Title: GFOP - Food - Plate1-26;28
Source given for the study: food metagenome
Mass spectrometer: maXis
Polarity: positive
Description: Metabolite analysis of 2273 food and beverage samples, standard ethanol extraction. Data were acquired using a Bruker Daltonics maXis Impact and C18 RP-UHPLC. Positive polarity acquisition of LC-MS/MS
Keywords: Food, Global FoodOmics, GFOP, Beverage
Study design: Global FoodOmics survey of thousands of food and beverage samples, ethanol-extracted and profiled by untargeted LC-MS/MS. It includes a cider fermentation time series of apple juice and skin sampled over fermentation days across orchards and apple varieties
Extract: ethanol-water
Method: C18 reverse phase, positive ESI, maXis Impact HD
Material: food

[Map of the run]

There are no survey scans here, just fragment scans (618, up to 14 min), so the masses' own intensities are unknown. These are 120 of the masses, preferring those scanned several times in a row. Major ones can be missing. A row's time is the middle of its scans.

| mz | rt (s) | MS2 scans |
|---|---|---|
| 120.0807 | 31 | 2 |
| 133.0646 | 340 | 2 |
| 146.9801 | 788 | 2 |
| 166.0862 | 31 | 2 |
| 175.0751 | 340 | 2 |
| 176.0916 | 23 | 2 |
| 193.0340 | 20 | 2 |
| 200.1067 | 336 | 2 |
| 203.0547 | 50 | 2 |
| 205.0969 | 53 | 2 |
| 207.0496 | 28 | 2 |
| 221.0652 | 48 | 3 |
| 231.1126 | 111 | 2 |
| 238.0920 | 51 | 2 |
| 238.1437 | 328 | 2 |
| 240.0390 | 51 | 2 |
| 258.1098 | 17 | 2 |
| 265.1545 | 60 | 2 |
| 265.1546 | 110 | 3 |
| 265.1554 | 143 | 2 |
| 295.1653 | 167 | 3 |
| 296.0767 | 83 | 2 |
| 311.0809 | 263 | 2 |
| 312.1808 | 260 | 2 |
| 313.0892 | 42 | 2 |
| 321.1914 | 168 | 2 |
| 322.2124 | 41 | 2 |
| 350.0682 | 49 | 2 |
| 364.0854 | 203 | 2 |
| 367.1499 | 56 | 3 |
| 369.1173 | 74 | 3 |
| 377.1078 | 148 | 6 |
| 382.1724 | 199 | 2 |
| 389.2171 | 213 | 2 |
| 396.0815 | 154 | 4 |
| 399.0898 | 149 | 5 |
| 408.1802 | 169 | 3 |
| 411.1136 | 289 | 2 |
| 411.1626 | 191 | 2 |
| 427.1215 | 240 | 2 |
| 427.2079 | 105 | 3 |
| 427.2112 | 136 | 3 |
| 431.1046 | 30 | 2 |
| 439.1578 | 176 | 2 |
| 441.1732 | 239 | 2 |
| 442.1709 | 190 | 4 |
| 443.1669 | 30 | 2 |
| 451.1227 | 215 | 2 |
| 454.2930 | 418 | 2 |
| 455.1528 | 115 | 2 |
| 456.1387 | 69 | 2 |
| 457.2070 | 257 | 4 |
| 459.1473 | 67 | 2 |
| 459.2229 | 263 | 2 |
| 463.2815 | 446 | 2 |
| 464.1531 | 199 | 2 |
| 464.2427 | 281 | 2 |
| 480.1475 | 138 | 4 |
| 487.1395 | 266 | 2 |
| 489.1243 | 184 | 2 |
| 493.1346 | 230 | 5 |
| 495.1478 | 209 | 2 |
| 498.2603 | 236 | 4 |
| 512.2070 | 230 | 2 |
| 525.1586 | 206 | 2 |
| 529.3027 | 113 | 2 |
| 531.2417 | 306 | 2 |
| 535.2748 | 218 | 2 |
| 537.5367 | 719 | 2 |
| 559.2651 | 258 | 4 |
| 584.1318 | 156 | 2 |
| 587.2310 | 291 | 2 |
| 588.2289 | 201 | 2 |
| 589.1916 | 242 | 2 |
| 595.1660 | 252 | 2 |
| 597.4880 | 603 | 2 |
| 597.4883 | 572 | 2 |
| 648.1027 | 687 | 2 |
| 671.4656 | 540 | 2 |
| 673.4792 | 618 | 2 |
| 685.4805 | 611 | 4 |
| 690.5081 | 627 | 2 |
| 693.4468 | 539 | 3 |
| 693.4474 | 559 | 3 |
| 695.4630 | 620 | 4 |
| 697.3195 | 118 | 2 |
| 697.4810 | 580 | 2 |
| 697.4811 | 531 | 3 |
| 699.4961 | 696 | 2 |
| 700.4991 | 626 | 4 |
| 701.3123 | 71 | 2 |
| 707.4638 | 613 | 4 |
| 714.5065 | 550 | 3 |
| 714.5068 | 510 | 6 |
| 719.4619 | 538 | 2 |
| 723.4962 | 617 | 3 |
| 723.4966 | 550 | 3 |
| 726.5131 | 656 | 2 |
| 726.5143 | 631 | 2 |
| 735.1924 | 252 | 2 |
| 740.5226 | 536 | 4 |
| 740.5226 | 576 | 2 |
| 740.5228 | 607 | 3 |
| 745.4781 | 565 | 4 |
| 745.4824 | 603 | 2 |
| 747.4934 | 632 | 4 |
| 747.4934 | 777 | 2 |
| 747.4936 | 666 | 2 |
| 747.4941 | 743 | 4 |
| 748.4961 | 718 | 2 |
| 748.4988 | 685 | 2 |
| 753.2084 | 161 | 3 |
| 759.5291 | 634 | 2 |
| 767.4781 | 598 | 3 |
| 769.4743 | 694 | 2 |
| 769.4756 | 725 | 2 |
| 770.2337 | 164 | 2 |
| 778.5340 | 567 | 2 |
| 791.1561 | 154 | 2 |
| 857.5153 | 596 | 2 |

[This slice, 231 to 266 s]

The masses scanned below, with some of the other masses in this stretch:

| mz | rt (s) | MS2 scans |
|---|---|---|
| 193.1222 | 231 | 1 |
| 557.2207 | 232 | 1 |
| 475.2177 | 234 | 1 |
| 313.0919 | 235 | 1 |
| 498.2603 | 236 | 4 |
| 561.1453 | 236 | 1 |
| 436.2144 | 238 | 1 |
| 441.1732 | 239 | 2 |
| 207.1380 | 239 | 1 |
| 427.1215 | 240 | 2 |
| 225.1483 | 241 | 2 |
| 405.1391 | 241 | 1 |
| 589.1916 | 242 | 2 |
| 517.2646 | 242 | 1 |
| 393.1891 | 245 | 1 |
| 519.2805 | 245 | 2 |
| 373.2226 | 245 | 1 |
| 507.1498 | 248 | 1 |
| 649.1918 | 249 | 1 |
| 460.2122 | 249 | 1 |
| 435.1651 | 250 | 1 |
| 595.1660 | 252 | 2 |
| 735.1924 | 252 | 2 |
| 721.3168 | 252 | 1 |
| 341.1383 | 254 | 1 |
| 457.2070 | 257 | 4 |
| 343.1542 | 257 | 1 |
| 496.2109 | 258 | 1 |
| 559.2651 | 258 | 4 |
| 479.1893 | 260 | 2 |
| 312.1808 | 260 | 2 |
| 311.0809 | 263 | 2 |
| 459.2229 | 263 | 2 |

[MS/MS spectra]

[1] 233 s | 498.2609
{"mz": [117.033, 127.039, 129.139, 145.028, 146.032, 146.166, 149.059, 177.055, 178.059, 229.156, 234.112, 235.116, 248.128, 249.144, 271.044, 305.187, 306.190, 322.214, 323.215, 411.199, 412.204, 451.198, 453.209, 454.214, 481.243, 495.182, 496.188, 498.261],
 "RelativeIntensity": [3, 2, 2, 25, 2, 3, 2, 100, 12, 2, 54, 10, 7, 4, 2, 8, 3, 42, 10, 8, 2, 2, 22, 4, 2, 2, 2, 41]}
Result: Diagnostic: 177.055 feruloyl acylium. C27H35N3O6, [M+H]+: Di-feruloyl-spermidine or an isomer (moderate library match). COc1cc(C=CC(=O)NCCCCNCCCNC(=O)C=Cc2ccc(O)c(OC)c2)ccc1O

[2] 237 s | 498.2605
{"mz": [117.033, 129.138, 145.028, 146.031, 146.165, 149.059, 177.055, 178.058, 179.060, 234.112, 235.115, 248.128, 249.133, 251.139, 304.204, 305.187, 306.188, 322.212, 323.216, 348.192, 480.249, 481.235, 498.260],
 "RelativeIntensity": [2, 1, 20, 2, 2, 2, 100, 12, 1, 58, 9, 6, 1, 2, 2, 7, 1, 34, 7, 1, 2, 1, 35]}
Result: Neutral losses: C10H8O3 (a feruloyl unit) to 322.212. Characteristic ions: 177.055 feruloyl acylium. Di-feruloyl-spermidine, C27H35N3O6, [M+H]+, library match (level 2). SMILES COc1cc(C=CC(=O)NCCCCNCCCNC(=O)C=Cc2ccc(O)c(OC)c2)ccc1O

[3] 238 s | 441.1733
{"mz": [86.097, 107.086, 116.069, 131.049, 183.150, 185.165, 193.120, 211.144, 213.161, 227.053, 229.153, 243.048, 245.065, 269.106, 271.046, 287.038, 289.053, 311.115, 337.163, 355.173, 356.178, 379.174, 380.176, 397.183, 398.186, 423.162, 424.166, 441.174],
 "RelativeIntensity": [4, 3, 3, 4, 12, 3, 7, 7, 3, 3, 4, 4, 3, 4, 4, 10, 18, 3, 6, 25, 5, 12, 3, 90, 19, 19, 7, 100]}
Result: Fragments: 423.162 C19H28NaO9+, 397.183 C18H30NaO8+. Ion C19H30NaO10+, likely [M+Na]+ of C19H30O10; structure open. Confidence 0.95.

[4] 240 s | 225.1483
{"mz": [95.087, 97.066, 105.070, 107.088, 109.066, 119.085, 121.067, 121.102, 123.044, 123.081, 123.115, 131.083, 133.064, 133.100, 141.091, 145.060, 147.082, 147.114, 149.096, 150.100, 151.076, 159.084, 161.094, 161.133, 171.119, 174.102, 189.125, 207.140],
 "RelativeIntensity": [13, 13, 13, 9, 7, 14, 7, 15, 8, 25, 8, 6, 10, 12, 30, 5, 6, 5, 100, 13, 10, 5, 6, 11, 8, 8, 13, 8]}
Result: Composition C13H21O3+; not identified further. Another ion of the same compound would help confirm this. Confidence 0.98.

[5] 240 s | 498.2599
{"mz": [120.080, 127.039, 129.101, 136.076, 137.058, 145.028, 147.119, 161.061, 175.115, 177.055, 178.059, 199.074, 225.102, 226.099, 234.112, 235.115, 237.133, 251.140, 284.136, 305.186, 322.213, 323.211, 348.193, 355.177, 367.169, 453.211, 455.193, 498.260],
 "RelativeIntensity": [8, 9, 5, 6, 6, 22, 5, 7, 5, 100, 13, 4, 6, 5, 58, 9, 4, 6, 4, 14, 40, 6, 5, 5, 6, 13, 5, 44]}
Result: Formula C27H35N3O6, ion [M+H]+. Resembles Di-feruloyl-spermidine (COc1cc(C=CC(=O)NCCCCNCCCNC(=O)C=Cc2ccc(O)c(OC)c2)ccc1O) but not peak for peak; possibly an isomer.

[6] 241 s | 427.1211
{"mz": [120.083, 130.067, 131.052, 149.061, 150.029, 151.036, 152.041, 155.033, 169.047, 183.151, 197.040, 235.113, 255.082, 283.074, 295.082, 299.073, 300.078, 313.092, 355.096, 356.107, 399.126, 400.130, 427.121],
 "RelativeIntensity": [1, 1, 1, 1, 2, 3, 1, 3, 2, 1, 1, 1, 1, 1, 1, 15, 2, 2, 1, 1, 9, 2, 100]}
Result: Composition C17H24NaO11+; not identified further. Another ion of the same compound would help confirm this. Confidence 0.91.

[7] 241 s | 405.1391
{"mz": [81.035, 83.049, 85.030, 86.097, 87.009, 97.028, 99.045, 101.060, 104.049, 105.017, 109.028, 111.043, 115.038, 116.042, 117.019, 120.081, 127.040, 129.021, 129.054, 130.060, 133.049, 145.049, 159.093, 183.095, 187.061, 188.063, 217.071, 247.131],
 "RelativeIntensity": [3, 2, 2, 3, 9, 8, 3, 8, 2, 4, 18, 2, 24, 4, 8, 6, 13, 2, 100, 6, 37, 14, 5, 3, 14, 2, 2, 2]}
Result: Peaks explained: 145.049 C6H9O4+, 133.049 C5H9O4+, 129.054 C6H9O3+, 127.040 C6H7O3+, 115.038 C5H7O3+, 109.028 C6H5O2+. Composition C17H25O11+; not identified further. Confidence 0.92.

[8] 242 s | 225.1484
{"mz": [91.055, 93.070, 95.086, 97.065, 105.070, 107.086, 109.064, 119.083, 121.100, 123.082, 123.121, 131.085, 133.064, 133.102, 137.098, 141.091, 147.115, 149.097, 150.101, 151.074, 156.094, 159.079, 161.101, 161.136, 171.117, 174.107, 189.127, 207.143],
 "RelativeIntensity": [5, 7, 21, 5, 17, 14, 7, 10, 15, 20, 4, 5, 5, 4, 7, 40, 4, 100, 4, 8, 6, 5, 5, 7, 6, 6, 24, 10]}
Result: Peaks explained: 189.127 C13H17O+, 149.097 C10H13O+, 141.091 C8H13O2+. Ion C13H21O3+, likely [M+H]+ of C13H20O3; structure open. Confidence 0.96.

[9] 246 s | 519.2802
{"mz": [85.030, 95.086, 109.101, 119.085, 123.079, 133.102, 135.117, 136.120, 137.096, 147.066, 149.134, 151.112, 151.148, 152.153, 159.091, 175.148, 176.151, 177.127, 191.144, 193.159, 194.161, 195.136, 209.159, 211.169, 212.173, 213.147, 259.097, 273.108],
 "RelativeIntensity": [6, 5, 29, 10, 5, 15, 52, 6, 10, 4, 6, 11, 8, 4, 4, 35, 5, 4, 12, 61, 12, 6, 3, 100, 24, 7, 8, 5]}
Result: Fragment formulas: 211.169 C13H23O2+, 193.159 C13H21O+, 175.148 C13H19+, 135.117 C10H15+. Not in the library, but it fragments like 2-Cyclohexen-1-one, 3,5,5-trimethyl-4-[3-[(6-O-beta-D-xylopyranosyl-beta-D-glucopyranosyl)oxy]butyl]- (CC1=C(CCC(C)OC2OC(COC3OCC(O)C(O)C3O)C(O)C(O)C2O)C(C)(C)CC(=O)C1) offset by +14.0157 = +CH2. (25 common, 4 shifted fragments) Ion C25H43O11+, neutral C25H42O11. Reads as one more CH2 (methylated form or homolog). The link is tentative.

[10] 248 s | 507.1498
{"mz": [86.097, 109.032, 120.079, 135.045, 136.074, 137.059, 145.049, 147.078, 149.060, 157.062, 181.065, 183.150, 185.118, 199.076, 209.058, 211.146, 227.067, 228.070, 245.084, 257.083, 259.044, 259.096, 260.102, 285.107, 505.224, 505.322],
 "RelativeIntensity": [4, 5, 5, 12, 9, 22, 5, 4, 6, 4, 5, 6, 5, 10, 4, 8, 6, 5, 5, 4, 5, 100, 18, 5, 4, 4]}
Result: Fragments: 259.096 C15H15O4+, 199.076 C13H11O2+, 185.118 C10H17O3+, 181.065 C13H9O+, 149.060 C9H9O2+, 137.059 C8H9O2+. Ion C24H27O12+, likely [M+H]+ of C24H26O12; structure open. Confidence 0.88.
Candidates for C24H26O12 [M+H]+, with the chance of each:
  6-O-malonyl-trans-rhaponticin, COc1ccc(C=Cc2cc(O)cc(OC3OC(COC(=O)CC(=O)O)C(O)C(O)C3O)c2)cc1O (47%)
  COc1cc(C=Cc2cc(O)cc(OC3OC(COC(=O)CC(=O)O)C(O)C(O)C3O)c2)ccc1O (in silico) (3%)
  not listed (50%)

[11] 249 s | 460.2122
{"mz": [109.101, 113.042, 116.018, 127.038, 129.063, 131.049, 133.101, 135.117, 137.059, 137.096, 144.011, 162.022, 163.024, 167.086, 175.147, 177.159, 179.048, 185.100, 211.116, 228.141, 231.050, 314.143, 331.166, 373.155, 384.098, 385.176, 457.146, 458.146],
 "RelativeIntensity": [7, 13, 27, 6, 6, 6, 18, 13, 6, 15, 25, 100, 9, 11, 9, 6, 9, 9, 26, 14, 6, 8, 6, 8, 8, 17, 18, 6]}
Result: Fragments: 228.141 C12H22NOS+, 162.022 C5H8NO3S+, 144.011 C5H6NO2S+, 137.096 C9H13O+, 135.117 C10H15+, 133.101 C10H13+. Ion C20H34N3O7S+, likely [M+H]+ of C20H33N3O7S; structure open. Confidence 0.88. Class: Carboxylic acids and derivatives.

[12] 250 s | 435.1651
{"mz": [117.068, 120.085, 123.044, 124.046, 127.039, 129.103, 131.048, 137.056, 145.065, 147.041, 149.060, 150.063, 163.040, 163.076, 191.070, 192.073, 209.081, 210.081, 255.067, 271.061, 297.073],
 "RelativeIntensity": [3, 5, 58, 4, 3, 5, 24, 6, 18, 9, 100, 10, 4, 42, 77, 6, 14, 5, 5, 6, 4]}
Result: Ion C22H27O9+, likely [M+H]+ of C22H26O9; structure open. This scan alone may not settle the call. Confidence 0.86.
Candidates for C22H26O9 [M+H]+, with the chance of each:
  Ciwujiatone, COc1cc(C(=O)C2COC(c3cc(OC)c(O)c(OC)c3)C2CO)cc(OC)c1O (36%)
  not listed (64%)

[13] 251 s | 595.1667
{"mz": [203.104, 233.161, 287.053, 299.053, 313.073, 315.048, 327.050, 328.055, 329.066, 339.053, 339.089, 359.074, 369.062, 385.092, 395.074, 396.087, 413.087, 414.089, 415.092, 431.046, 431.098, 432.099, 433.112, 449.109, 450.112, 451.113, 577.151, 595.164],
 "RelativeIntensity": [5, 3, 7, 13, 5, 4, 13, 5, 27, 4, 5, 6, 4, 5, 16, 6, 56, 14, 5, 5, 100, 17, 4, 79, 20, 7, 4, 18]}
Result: Assigned product ions: 449.109 C21H21O11+, 431.098 C21H19O10+, 413.087 C21H17O9+. Composition C27H31O15+; not identified further. Confidence 1.00. Class: Flavonoids.

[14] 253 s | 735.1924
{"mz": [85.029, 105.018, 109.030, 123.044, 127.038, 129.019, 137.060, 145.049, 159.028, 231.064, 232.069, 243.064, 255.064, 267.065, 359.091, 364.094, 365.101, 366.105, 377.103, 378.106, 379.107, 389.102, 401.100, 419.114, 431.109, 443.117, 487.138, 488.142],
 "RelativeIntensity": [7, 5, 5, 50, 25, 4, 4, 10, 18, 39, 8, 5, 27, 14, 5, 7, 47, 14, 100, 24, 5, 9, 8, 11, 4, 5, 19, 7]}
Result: Fragments: 377.103 C22H17O6+, 365.101 C21H17O6+, 255.064 C15H11O4+, 123.044 C7H7O2+. Ion C37H35O16+, likely [M+H]+ of C37H34O16; structure open. Confidence 0.90.

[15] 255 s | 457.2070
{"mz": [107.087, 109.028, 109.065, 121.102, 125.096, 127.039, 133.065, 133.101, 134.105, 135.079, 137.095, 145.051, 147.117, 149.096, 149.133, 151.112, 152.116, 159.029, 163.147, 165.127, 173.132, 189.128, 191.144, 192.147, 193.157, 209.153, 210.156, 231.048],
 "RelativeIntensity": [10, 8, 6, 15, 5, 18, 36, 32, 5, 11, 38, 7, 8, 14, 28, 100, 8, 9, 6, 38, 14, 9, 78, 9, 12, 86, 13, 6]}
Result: Composition C22H33O10+; not identified further. Confidence 0.99.

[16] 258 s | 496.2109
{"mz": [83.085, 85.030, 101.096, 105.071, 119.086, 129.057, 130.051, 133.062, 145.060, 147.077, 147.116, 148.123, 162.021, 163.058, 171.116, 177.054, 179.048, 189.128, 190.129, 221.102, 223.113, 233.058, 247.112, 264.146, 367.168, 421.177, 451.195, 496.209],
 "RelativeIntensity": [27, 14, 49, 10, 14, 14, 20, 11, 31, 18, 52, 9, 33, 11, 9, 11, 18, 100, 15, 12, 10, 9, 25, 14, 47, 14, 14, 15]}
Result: Neutral losses: C2H5NO2 to 421.177, C5H7NO3 to 367.168. Assigned ions: 367.168 C18H27N2O4S+, 189.128 C13H17O+, 162.021 C5H8NO3S+, 147.116 C11H15+, 145.060 C5H9N2O3+, 101.096 C6H13O+. Ion C23H34N3O7S+, likely [M+H]+ of C23H33N3O7S; structure open. Confidence 0.87.

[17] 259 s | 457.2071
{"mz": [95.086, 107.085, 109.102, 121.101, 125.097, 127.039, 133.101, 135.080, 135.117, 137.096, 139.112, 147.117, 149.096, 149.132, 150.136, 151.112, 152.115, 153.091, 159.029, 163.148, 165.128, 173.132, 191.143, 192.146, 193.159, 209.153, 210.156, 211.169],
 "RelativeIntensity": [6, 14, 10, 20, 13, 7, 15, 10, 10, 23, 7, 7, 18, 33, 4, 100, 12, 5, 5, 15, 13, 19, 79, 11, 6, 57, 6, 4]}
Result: Assigned product ions: 209.153 C13H21O2+, 191.143 C13H19O+, 151.112 C10H15O+, 149.132 C11H17+. Composition C22H33O10+; not identified further. Confidence 0.95.

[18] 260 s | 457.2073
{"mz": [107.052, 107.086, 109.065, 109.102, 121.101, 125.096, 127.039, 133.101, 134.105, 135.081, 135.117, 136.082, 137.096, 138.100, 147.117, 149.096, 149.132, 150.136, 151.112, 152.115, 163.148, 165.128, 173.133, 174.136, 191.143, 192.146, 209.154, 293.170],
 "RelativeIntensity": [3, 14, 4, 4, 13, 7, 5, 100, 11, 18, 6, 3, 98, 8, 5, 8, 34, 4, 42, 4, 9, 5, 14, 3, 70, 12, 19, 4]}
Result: Peaks explained: 137.096 C9H13O+, 133.101 C10H13+. Ion C22H33O10+, likely [M+H]+ of C22H32O10; structure open. Confidence 0.95.
Candidates for C22H32O10 [M+H]+, with the chance of each:
  CC1=CC(=O)CC(C)(C)C1C=CC(C)OC1OC(COC(=O)CC(=O)O)C(O)C(O)C1O (in silico) (19%)
  not listed (81%)

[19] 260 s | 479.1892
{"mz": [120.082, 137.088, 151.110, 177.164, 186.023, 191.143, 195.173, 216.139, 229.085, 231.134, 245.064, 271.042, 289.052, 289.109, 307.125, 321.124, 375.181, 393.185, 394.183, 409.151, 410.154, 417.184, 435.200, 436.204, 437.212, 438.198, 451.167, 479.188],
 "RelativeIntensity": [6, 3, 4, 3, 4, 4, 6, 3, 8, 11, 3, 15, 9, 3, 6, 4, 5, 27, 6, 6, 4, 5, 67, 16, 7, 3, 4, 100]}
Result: Elutes with scan 18, and the two masses fit one molecule, C22H32O10, as [M+H]+ there and [M+Na]+ here. So this ion is probably C22H32NaO10+.
Candidates for C22H32O10 [M+Na]+, with the chance of each:
  CC1=CC(=O)CC(C)(C)C1C=CC(C)OC1OC(COC(=O)CC(=O)O)C(O)C(O)C1O (in silico) (19%)
  not listed (81%)

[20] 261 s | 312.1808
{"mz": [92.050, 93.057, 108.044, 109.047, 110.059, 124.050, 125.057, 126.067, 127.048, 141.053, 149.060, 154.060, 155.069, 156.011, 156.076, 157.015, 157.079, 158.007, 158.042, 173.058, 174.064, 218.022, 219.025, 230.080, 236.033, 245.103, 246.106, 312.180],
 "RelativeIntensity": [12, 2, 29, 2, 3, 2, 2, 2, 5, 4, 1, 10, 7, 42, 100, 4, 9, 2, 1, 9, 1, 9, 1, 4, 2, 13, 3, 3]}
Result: Composition C16H26NO5+; not identified further. This scan alone may not settle the call. Some main peaks are unassigned, so the spectrum may be mixed.

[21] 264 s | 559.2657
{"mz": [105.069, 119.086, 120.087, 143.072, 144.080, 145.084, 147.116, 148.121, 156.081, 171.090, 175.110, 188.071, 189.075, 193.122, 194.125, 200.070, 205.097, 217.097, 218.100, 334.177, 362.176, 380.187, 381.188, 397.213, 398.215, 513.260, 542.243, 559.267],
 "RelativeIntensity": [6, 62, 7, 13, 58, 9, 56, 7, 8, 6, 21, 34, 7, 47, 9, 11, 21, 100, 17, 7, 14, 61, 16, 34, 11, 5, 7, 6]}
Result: Fragment formulas: 380.187 C23H26NO4+, 217.097 C12H13N2O2+, 144.080 C10H10N+, 119.086 C9H11+. Ion C29H39N2O9+, likely [M+H]+ of C29H38N2O9; structure open. Confidence 0.92.

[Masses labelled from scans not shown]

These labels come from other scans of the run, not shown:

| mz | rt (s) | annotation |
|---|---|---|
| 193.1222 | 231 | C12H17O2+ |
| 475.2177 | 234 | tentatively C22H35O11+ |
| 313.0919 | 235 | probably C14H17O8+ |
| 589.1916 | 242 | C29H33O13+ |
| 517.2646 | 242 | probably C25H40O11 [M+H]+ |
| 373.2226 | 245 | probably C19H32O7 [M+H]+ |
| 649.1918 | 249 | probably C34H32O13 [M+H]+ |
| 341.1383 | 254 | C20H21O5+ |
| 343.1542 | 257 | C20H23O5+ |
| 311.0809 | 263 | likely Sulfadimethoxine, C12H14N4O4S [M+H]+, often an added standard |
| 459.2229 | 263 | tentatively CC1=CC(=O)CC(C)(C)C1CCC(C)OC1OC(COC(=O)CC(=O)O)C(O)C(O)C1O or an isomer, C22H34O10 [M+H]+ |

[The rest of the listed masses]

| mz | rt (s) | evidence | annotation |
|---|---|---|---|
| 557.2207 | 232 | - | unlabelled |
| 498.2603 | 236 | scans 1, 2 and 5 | putatively Di-feruloyl-spermidine, C27H35N3O6 [M+H]+ |
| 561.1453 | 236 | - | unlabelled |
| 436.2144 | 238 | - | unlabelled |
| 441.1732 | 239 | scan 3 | probably C19H30O10 [M+Na]+ |
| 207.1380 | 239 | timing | probably [M+H-H2O]+ of the molecule that gives 225.1483 (C13H20O3) |
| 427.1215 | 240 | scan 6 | probably C17H24NaO11+ |
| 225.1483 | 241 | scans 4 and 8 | probably C13H20O3 [M+H]+ |
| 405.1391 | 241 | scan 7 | C17H25O11+ |
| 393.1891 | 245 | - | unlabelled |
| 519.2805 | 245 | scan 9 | C25H43O11+ |
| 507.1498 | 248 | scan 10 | probably C24H26O12 [M+H]+ |
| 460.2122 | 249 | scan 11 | probably C20H33N3O7S [M+H]+ |
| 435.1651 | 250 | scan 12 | probably C22H26O9 [M+H]+ |
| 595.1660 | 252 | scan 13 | C27H31O15+ |
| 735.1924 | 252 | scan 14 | probably C37H34O16 [M+H]+ |
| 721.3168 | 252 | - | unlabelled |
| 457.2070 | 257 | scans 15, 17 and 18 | probably C22H32O10 [M+H]+ |
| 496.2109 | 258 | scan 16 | probably C23H33N3O7S [M+H]+ |
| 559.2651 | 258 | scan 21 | probably C29H38N2O9 [M+H]+ |
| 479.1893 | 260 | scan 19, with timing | probably [M+Na]+ of the molecule that gives 457.2070 (C22H32O10) |
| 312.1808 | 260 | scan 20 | probably C16H26NO5+ (the spectrum may be mixed) |

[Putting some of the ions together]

- At 241 s, 2 masses probably come from one molecule, C13H20O3: 225.1483 [M+H]+ and 207.1380 [M+H-H2O]+.
- At 257 s, 2 masses probably come from one molecule, C22H32O10: 457.2070 [M+H]+ and 479.1893 [M+Na]+.